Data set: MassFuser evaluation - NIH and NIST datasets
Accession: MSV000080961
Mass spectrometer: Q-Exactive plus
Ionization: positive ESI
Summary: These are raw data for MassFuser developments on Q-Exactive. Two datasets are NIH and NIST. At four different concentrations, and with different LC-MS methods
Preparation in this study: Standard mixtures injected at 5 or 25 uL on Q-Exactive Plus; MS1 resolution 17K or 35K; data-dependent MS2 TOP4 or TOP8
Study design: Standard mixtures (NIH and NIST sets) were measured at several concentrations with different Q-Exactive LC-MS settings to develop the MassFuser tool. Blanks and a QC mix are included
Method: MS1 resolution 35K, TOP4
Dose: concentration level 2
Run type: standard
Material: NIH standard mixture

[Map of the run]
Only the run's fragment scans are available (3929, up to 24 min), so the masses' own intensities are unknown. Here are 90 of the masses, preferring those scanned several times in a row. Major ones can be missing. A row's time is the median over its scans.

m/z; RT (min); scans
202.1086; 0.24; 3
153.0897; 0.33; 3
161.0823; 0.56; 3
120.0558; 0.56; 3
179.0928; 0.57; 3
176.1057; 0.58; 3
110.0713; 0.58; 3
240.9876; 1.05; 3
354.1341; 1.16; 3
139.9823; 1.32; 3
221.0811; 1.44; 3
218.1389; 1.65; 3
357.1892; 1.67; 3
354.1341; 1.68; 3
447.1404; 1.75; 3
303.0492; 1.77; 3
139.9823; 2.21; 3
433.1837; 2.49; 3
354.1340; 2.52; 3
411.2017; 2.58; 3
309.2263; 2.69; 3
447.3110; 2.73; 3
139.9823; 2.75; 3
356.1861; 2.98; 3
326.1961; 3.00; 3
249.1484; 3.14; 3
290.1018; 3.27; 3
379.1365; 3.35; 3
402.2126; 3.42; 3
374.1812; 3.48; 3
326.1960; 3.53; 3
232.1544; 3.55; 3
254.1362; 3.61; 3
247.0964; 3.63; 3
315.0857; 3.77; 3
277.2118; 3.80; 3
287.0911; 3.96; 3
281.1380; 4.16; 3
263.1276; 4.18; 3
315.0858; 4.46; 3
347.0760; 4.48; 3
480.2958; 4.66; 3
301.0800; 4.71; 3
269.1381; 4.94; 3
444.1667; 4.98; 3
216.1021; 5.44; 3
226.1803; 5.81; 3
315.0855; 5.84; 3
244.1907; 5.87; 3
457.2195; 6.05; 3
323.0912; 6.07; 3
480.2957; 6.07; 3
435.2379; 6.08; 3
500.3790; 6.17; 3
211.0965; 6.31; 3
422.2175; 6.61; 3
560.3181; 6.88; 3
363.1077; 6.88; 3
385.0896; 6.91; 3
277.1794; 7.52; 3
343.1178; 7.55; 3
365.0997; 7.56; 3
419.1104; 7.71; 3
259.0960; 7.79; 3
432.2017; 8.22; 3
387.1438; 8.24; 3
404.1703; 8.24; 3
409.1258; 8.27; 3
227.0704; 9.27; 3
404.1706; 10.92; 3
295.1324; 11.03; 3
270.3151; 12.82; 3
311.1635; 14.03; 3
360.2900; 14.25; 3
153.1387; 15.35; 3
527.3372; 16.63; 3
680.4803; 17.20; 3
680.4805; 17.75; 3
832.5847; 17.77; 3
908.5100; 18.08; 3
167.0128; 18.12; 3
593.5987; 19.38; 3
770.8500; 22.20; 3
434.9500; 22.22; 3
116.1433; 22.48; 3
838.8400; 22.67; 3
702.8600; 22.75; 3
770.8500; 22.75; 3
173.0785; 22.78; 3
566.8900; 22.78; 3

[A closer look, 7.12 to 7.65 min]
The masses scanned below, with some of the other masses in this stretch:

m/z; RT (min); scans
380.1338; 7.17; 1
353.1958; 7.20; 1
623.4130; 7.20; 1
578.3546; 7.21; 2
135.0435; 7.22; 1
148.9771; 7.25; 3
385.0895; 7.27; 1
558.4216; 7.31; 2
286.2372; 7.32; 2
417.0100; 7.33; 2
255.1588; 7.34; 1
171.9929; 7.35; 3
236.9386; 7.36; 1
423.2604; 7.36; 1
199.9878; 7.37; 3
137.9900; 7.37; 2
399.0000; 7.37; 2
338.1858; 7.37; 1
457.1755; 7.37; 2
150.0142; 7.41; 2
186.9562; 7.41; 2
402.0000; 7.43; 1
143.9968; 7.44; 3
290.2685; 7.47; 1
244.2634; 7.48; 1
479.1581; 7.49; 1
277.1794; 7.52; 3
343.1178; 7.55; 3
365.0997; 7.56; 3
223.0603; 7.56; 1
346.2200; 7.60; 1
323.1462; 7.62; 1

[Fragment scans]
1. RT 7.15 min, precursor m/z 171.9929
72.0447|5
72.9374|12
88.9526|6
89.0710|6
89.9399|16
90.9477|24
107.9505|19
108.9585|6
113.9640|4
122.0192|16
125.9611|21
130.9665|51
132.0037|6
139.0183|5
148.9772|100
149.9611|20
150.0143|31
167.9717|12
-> Likely inorganic or metal-containing ion.

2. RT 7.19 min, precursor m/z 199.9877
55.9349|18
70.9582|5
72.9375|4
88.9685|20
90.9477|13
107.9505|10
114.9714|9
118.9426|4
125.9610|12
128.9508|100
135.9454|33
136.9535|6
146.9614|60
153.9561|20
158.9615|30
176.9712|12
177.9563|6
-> Likely inorganic or metal-containing ion.

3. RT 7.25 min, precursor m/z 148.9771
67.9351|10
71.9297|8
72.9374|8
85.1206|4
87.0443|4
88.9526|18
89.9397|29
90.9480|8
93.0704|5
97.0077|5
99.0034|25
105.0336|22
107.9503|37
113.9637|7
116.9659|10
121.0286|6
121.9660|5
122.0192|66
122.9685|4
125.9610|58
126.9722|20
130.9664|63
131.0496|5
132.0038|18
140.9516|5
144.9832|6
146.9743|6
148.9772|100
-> Likely inorganic or metal-containing ion.

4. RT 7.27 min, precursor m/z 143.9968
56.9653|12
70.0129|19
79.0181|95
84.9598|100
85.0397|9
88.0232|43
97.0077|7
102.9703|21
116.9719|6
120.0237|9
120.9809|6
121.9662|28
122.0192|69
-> Fragments with one fitting formula: 79.0181 C5H3O+.

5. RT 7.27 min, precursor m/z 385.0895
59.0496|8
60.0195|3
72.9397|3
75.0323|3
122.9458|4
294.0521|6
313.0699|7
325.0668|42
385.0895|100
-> Ion formula probably C18H18NaO8+. This scan alone may not settle the call.

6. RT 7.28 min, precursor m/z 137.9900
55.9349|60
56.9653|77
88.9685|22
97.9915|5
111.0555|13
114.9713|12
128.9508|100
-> Likely inorganic or metal-containing ion.

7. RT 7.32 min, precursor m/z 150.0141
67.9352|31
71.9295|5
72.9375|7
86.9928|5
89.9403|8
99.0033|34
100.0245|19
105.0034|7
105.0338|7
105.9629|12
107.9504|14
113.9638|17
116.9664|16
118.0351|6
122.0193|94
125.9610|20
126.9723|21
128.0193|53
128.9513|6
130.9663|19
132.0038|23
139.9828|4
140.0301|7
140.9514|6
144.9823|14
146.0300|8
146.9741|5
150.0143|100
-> Losses from the precursor: H2O to 132.0038, CO to 122.0193.

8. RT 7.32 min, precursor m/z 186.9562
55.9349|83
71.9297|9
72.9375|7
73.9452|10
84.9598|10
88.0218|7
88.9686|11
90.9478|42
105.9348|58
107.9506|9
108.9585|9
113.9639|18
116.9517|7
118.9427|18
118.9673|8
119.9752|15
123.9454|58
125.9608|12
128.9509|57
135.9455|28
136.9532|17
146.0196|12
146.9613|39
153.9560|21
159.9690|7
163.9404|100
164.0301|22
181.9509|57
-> Likely inorganic or metal-containing ion.

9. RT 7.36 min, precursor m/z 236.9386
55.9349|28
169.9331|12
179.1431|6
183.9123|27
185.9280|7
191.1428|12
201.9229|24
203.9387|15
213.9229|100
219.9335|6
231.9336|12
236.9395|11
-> Likely inorganic or metal-containing ion.

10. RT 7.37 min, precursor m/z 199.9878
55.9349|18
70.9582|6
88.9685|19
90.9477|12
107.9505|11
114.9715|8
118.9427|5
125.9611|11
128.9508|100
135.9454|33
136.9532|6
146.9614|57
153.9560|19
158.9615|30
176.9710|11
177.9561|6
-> Likely inorganic or metal-containing ion.

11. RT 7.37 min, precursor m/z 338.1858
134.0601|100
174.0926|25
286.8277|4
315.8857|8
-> C20H24N3O2+; most likely C20H23N3O2 as [M+H]+. No structure assigned.
Annotated peaks:
  134.0601 C8H8NO+

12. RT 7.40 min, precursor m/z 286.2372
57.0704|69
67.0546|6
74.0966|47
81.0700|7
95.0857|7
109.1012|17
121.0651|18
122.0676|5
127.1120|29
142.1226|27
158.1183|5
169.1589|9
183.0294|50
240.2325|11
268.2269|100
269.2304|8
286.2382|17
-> A weak lead: FA 12:1;O2 amide of isobutylamine, C16H31NO3, [M+H]+.
Annotated peaks:
  57.0704 C4H9+
  67.0546 C5H7+
  74.0966 C4H12N+
  81.0700 C6H9+
  95.0857 C7H11+
  109.1012 C8H13+
  121.0651 C8H9O+
  127.1120 C8H15O+
  142.1226 C8H16NO+
  158.1183 C8H16NO2+
  169.1589 C11H21O+
  240.2325 C15H30NO+ loss of CH2O2
  268.2269 C16H30NO2+ loss of H2O
  286.2382 C16H32NO3+ (precursor)

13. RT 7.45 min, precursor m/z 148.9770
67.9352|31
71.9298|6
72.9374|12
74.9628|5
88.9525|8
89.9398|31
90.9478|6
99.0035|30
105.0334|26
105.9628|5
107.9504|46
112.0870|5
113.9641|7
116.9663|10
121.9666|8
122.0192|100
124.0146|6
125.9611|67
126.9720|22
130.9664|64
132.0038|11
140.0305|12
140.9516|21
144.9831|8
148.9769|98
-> Likely inorganic or metal-containing ion.

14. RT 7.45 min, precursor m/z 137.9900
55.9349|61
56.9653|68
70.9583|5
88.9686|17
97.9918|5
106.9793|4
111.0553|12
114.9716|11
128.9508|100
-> Likely inorganic or metal-containing ion.

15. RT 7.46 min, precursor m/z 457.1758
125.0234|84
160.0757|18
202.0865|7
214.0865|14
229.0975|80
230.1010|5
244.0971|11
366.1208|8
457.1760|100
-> C27H25N2O5+; most likely C27H24N2O5 as [M+H]+. No structure assigned. Class: Kavalactones.
Annotated peaks:
  125.0234 C6H5O3+
  160.0757 C10H10NO+
  202.0865 C12H12NO2+
  214.0865 C13H12NO2+
  229.0975 C13H13N2O2+
  244.0971 C14H14NO3+
  457.1760 C27H25N2O5+ (precursor)
Chance of each structure for C27H24N2O5 [M+H]+:
  Aspernigrin B, COc1cc(C(Cc2ccccc2)n2cc(C(N)=O)c(=O)cc2Cc2ccccc2)oc(=O)c1 0.70
  not listed 0.30

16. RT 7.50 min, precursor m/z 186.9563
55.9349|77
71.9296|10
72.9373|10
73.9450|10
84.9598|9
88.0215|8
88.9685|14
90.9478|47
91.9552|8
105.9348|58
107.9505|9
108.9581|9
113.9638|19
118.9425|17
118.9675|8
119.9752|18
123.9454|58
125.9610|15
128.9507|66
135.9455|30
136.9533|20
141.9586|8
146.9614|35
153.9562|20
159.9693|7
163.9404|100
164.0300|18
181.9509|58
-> Likely inorganic or metal-containing ion.

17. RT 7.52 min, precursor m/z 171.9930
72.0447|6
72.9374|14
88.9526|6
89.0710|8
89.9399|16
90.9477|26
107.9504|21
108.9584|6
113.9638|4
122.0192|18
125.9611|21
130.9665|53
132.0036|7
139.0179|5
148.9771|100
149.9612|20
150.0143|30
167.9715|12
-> Likely inorganic or metal-containing ion.

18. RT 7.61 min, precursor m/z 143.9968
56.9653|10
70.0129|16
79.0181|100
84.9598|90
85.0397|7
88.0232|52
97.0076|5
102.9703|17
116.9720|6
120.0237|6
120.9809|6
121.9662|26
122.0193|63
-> Fragments with one fitting formula: 79.0181 C5H3O+.

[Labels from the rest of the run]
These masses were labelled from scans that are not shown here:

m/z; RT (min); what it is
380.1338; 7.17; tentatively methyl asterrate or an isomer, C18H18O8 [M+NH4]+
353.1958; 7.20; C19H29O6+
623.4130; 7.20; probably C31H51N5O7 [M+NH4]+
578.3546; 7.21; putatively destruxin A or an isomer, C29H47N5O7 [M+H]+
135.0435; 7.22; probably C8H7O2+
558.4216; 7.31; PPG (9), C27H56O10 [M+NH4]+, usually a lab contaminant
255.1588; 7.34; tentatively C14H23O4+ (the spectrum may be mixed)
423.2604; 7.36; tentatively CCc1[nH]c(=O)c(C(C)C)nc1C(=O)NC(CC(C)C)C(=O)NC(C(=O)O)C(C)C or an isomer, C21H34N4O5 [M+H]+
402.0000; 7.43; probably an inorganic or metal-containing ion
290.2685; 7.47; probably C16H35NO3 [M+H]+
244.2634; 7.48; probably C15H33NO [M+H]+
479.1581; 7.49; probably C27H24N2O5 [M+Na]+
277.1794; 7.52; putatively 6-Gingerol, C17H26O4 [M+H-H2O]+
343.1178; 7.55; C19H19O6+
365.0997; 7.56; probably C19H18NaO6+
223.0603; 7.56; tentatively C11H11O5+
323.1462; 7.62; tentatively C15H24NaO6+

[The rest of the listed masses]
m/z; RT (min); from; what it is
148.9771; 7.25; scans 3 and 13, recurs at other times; probably an inorganic or metal-containing ion (perhaps background, or a peak's tail)
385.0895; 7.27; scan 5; tentatively C18H18NaO8+
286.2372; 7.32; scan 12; tentatively FA 12:1;O2 amide of isobutylamine, C16H31NO3 [M+H]+
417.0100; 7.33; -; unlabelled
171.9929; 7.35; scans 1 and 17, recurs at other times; probably an inorganic or metal-containing ion (perhaps background, or a peak's tail)
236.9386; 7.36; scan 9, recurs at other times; probably an inorganic or metal-containing ion (perhaps background, or a peak's tail)
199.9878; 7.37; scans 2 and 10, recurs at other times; probably an inorganic or metal-containing ion (perhaps background, or a peak's tail)
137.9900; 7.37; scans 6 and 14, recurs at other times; probably an inorganic or metal-containing ion (perhaps background, or a peak's tail)
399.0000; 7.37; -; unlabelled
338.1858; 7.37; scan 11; probably C20H23N3O2 [M+H]+
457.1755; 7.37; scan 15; probably C27H24N2O5 [M+H]+
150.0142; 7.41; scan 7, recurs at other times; unlabelled (perhaps background, or a peak's tail)
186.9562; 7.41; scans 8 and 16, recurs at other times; probably an inorganic or metal-containing ion (perhaps background, or a peak's tail)
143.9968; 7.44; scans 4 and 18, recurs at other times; unlabelled (perhaps background, or a peak's tail)
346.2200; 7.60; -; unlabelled